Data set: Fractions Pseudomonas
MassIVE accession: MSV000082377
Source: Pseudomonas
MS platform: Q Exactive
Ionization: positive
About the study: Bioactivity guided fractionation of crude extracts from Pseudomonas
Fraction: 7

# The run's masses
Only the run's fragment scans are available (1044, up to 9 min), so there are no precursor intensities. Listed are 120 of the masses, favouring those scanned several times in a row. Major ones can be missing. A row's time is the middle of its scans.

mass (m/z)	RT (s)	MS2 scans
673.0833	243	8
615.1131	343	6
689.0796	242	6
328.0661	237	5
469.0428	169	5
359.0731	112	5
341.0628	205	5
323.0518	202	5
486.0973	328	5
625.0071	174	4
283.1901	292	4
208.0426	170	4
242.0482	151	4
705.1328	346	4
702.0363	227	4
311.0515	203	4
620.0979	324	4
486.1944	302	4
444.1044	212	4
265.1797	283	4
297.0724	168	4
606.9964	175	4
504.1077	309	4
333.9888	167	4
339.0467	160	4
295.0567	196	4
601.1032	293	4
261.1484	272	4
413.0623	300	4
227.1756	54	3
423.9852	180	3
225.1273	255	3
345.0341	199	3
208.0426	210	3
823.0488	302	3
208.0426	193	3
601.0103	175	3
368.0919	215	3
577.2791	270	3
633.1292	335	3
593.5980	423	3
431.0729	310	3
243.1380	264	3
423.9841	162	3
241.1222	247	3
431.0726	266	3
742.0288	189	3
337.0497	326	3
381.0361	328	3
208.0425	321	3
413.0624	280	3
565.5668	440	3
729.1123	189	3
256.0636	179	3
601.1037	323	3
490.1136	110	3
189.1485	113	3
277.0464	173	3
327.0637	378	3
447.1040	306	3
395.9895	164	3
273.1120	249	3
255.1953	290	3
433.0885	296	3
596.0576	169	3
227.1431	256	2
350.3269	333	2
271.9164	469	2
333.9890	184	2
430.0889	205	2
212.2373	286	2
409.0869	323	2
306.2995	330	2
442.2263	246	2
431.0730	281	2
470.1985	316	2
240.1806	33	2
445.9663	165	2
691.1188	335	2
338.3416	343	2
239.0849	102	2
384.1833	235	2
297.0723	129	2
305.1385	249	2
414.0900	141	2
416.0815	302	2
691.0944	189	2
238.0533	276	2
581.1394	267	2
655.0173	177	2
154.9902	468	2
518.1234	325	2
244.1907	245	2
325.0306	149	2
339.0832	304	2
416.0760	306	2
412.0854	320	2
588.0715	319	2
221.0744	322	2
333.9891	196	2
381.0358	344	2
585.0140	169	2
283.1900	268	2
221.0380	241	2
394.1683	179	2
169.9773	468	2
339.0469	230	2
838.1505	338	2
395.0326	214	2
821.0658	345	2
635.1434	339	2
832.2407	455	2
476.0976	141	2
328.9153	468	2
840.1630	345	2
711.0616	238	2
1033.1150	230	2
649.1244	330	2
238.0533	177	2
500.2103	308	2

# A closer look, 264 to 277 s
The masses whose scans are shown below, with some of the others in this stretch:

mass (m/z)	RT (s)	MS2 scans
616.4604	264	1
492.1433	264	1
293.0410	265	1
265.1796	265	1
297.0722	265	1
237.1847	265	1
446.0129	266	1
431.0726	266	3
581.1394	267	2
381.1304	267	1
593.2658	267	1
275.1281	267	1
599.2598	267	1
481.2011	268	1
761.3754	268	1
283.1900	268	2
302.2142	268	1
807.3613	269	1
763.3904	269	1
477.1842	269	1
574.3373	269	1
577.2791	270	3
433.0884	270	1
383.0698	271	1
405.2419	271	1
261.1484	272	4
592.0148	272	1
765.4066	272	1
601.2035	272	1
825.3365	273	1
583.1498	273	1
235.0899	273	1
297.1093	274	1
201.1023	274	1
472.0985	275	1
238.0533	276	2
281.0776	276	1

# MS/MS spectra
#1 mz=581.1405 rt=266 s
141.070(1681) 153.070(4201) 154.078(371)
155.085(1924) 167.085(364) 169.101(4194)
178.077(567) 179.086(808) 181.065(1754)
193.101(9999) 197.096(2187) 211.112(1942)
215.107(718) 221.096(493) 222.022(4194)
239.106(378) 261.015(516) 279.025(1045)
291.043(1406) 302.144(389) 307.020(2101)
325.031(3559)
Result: Small ions: 169.101 C13H13+, 155.085 C12H11+, 141.070 C11H9+. Candidate ion formulas, none certain: C26H30O13P+, score 0.19. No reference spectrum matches.

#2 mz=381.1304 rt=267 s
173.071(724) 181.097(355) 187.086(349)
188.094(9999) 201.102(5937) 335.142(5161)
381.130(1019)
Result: Candidate ion formulas, none certain: C18H25N2O3S2+, score 0.54. The first would be C18H24N2O3S2 as [M+H]+. Under C18H25N2O3S2+: fragments: 335.142 C17H23N2O3S+, 201.102 C12H13N2O+, 173.071 C10H9N2O+. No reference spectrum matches.

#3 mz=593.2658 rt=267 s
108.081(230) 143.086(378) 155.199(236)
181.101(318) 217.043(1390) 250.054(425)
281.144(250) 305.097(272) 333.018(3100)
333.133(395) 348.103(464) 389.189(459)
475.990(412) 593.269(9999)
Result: Small ions: 143.086 C11H11+, 108.081 C7H10N+. Formula: undetermined. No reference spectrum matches.

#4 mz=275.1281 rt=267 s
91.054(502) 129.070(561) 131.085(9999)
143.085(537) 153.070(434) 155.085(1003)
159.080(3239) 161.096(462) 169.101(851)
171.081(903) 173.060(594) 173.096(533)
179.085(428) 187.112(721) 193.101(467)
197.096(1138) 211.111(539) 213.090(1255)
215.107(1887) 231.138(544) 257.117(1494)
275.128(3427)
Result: Ion formula C16H19O4+; adduct and structure open.
Peak formulas, by exact mass: 275.128 = C16H19O4+ precursor; 257.117 = C16H17O3+ loss of H2O; 231.138 = C15H19O2+ loss of CO2; 215.107 = C14H15O2+ loss of C2H4O2; 213.090 = C14H13O2+ loss of C2H6O2; 211.111 = C15H15O+ loss of CH2O2 + H2O; 197.096 = C14H13O+ loss of C2H6O3; 193.101 = C15H13+; 187.112 = C13H15O+ loss of C3H4O3; 179.085 = C14H11+; 173.096 = C12H13O+ loss of C4H6O3; 173.060 = C11H9O2+ loss of C5H10O2; 171.081 = C12H11O+ loss of C4H8O3; 169.101 = C13H13+ loss of C3H6O4; 161.096 = C11H13O+ loss of C5H6O3; 159.080 = C11H11O+ loss of C5H8O3; 155.085 = C12H11+ loss of C4H8O4; 153.070 = C12H9+ loss of C4H10O4; 143.085 = C11H11+ loss of C5H8O4; 131.085 = C10H11+ loss of C6H8O4; 129.070 = C10H9+ loss of C6H10O4; 91.054 = C7H7+ loss of C9H12O4

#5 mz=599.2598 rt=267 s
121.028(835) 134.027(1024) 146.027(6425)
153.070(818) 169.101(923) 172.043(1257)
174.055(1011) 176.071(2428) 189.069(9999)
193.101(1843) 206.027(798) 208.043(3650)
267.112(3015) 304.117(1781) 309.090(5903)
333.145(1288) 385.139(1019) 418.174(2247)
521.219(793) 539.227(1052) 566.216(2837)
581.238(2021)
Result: Small ions: 169.101 C13H13+. Formula: undetermined. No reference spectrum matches.

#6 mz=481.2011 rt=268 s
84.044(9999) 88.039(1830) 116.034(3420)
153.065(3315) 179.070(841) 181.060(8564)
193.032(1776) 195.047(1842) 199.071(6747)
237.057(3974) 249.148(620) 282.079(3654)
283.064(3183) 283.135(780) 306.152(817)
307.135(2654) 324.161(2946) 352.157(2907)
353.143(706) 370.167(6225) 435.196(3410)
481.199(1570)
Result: Losses from the precursor: CH2O2 to 435.196, C5H7NO3 to 352.157. Small ions: 116.034 C4H6NO3+, 88.039 C3H6NO2+, 84.044 C4H6NO+. Often a marker: 84.044 (glutamate or glutamine fragment); isomers are possible. Candidate ion formulas, none certain: C23H33N2O7S+, score 0.20. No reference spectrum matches.

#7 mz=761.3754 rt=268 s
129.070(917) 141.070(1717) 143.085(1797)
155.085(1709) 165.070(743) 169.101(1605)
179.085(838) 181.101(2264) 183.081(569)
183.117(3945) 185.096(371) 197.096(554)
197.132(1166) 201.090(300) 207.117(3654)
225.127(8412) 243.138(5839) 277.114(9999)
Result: Small ions: 169.101 C13H13+, 155.085 C12H11+, 143.085 C11H11+, 141.070 C11H9+, 129.070 C10H9+. Formula: undetermined. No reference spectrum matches.

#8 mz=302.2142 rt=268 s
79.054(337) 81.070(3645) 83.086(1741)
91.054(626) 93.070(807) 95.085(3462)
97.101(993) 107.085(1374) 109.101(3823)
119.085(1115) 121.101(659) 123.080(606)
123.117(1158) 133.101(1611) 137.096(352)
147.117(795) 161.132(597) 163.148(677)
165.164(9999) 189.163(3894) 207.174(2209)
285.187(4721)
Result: Ion formula C16H32NO2S+; adduct and structure open.
Peak formulas, by exact mass: 285.187 = C16H29O2S+ loss of NH3; 207.174 = C14H23O+; 189.163 = C14H21+; 165.164 = C12H21+ loss of C4H11NO2S; 163.148 = C12H19+; 161.132 = C12H17+; 147.117 = C11H15+; 133.101 = C10H13+; 123.117 = C9H15+ loss of C7H17NO2S; 123.080 = C8H11O+; 121.101 = C9H13+; 119.085 = C9H11+; 109.101 = C8H13+ loss of C8H19NO2S; 107.085 = C8H11+; 97.101 = C7H13+; 95.085 = C7H11+; 93.070 = C7H9+; 91.054 = C7H7+; 83.086 = C6H11+; 81.070 = C6H9+

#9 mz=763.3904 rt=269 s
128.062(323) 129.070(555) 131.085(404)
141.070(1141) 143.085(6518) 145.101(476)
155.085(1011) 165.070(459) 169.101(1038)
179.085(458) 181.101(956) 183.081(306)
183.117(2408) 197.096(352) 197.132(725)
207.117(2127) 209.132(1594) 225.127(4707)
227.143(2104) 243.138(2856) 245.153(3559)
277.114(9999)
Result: Small ions: 169.101 C13H13+, 155.085 C12H11+, 143.085 C11H11+, 141.070 C11H9+, 129.070 C10H9+. Formula: undetermined. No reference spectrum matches.

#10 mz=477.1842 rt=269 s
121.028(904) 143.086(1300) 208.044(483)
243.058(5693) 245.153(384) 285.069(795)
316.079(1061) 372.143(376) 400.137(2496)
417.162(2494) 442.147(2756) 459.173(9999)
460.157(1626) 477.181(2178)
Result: Losses from the precursor: NH3 to 460.157, H2O to 459.173, H2O + NH3 to 442.147, C2H4O2 to 417.162. Candidate ion formulas, none certain: C27H29N2O4S+, score 0.58; C18H29N4O11+, score 0.13. The first would be C27H28N2O4S as [M+H]+. Under C27H29N2O4S+: assigned product ions: 460.157 C27H26NO4S+, 459.173 C27H27N2O3S+, 442.147 C27H24NO3S+, 417.162 C25H25N2O2S+, 400.137 C25H22NO2S+, 316.079 C20H14NOS+, 285.069 C15H13N2O2S+, 243.058 C13H11N2OS+, 208.044 C10H10NO2S+, 143.086 C11H11+, 121.028 C7H5O2+. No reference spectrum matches.

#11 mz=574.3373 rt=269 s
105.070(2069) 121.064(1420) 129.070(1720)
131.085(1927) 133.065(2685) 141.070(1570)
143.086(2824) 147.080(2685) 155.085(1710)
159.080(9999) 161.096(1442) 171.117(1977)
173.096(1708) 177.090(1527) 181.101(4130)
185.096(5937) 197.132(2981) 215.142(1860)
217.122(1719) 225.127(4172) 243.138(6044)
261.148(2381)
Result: Ion C32H48NO8+, likely [M+NH4]+ of C32H44O8; structure open.
Peak formulas, by exact mass: 261.148 = C16H21O3+; 243.138 = C16H19O2+; 225.127 = C16H17O+; 217.122 = C14H17O2+; 215.142 = C15H19O+; 197.132 = C15H17+; 185.096 = C13H13O+; 181.101 = C14H13+; 177.090 = C11H13O2+; 173.096 = C12H13O+; 171.117 = C13H15+; 161.096 = C11H13O+; 159.080 = C11H11O+; 155.085 = C12H11+; 147.080 = C10H11O+; 143.086 = C11H11+; 141.070 = C11H9+; 133.065 = C9H9O+; 131.085 = C10H11+; 129.070 = C10H9+; 121.064 = C8H9O+; 105.070 = C8H9+

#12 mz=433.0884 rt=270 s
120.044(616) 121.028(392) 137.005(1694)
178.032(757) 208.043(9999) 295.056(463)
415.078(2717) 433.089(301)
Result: Ion C20H21N2O5S2+, likely [M+H]+ of C20H20N2O5S2; structure open. Likely class: Phenols.
Peak formulas, by exact mass: 433.089 = C20H21N2O5S2+ precursor; 415.078 = C20H19N2O4S2+ loss of H2O; 295.056 = C13H15N2O2S2+ loss of C7H6O3; 208.043 = C10H10NO2S+; 178.032 = C9H8NOS+; 137.005 = C7H5OS+; 120.044 = C7H6NO+

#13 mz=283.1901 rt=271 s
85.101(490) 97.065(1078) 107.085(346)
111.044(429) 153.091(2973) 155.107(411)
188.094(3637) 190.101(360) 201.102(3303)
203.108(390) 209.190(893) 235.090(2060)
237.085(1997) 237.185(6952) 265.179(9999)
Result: Ion C16H27O4+, likely [M+H]+ of C16H26O4; structure open.
Peak formulas, by exact mass: 265.179 = C16H25O3+ loss of H2O; 237.185 = C15H25O2+ loss of CH2O2; 209.190 = C14H25O+ loss of C2H2O3; 155.107 = C9H15O2+ loss of C7H12O2; 153.091 = C9H13O2+ loss of C7H14O2; 111.044 = C6H7O2+ loss of C10H20O2; 97.065 = C6H9O+ loss of C10H18O3; 85.101 = C6H13+ loss of C10H14O4

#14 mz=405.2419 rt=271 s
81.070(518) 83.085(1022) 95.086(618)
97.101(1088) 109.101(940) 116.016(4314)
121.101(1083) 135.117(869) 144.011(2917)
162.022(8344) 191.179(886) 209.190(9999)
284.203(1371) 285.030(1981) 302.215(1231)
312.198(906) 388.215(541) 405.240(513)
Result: Ion formula probably C19H37N2O5S+. Likely class: Carboxylic acids and derivatives.
Peak formulas, by exact mass: 405.240 = C19H37N2O5S+ precursor; 388.215 = C19H34NO5S+ loss of NH3; 312.198 = C17H30NO2S+ loss of C2H7NO3; 302.215 = C16H32NO2S+ loss of C3H5NO3; 284.203 = C16H30NOS+ loss of C3H7NO4; 209.190 = C14H25O+ loss of C5H12N2O4S; 191.179 = C14H23+; 162.022 = C5H8NO3S+; 144.011 = C5H6NO2S+; 135.117 = C10H15+; 121.101 = C9H13+; 116.016 = C4H6NOS+; 109.101 = C8H13+; 97.101 = C7H13+; 95.086 = C7H11+; 83.085 = C6H11+; 81.070 = C6H9+
Candidates for C19H36N2O5S [M+H]+, with the chance of each: 16% CCCCCCCCCCCC(O)CC(=O)NC(CS)C(=O)NCC(=O)O (in silico); 84% none of these

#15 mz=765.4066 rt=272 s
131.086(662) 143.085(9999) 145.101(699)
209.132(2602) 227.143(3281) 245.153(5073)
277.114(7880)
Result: Small ions: 145.101 C11H13+, 143.085 C11H11+, 131.086 C10H11+. Formula: undetermined. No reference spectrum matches.

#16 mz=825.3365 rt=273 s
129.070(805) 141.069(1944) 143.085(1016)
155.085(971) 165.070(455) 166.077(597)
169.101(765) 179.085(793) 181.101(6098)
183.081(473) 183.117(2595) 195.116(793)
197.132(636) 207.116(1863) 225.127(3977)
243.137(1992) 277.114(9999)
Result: Small ions: 169.101 C13H13+, 155.085 C12H11+, 143.085 C11H11+, 141.069 C11H9+, 129.070 C10H9+. Formula: undetermined. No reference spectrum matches.

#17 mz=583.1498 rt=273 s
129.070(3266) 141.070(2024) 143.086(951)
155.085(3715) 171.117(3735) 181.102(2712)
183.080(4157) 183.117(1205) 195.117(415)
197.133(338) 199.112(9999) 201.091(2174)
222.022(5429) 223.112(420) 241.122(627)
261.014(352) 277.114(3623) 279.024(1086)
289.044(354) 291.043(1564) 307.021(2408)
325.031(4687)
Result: Small ions: 171.117 C13H15+, 155.085 C12H11+, 143.086 C11H11+, 141.070 C11H9+, 129.070 C10H9+. Formula: undetermined. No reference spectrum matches.

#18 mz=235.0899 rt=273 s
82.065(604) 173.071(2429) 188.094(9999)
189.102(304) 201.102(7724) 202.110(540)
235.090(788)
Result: Ion formula probably C12H15N2OS+.
Peak formulas, by exact mass: 235.090 = C12H15N2OS+ precursor; 201.102 = C12H13N2O+ loss of H2S; 188.094 = C11H12N2O+•; 173.071 = C10H9N2O+ loss of C2H6S; 82.065 = C5H8N+ loss of C7H7NOS

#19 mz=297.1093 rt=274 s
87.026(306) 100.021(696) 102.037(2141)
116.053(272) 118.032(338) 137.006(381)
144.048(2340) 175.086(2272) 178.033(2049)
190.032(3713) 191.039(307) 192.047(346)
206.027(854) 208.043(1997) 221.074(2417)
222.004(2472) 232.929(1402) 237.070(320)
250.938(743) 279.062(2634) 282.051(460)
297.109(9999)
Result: Ion formula C16H18NaO4+; adduct and structure open. Another ion of the same compound would help confirm this. Some main peaks are unassigned, so the spectrum may be mixed.

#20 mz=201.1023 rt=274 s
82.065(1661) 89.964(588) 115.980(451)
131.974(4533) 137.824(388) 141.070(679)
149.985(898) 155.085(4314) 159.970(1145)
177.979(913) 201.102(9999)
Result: Ion formula probably C12H13N2O+. May be an in-source fragment.

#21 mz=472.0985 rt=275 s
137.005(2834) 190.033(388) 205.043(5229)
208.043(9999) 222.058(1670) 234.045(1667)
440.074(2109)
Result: Ion formula probably C22H22N3O5S2+.
Peak formulas, by exact mass: 440.074 = C21H18N3O4S2+ loss of CH4O; 222.058 = C11H12NO2S+; 208.043 = C10H10NO2S+; 205.043 = C10H9N2OS+; 137.005 = C7H5OS+

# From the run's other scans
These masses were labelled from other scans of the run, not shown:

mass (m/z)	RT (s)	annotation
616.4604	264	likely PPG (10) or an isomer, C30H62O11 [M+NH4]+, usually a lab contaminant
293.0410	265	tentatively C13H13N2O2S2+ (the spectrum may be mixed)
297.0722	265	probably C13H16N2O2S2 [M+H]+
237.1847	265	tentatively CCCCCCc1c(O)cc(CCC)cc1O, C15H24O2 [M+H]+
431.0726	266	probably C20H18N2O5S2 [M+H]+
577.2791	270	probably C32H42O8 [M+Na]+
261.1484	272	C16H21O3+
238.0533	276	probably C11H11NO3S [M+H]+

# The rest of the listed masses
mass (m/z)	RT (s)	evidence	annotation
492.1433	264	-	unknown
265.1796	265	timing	probably [M+H-H2O]+ of the molecule that gives 283.1900 (C16H26O4)
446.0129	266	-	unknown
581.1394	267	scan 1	unknown
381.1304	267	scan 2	unknown
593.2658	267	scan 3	unknown
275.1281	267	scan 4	C16H19O4+
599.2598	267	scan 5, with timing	probably [M+2Na-H]+ of the molecule that gives 577.2791 (C32H42O8)
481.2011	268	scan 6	unknown
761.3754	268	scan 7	unknown
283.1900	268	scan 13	probably C16H26O4 [M+H]+
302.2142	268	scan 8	C16H32NO2S+
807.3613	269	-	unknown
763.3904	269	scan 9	unknown
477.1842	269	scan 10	unknown
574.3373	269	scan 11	probably C32H44O8 [M+NH4]+
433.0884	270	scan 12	probably C20H20N2O5S2 [M+H]+
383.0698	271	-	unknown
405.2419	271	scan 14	tentatively C19H37N2O5S+
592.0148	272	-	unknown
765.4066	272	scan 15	unknown
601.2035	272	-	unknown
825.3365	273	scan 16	unknown
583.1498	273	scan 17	unknown
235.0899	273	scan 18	tentatively C12H15N2OS+
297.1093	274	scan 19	probably C16H18NaO4+ (the spectrum may be mixed)
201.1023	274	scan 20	tentatively C12H13N2O+
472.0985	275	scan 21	tentatively C22H22N3O5S2+
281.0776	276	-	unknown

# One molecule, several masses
- At 268 s, 2 masses probably come from one molecule, C16H26O4: 283.1900 [M+H]+ and 265.1796 [M+H-H2O]+.
- At 270 s, 2 masses probably come from one molecule, C32H42O8: 577.2791 [M+Na]+ and 599.2598 [M+2Na-H]+.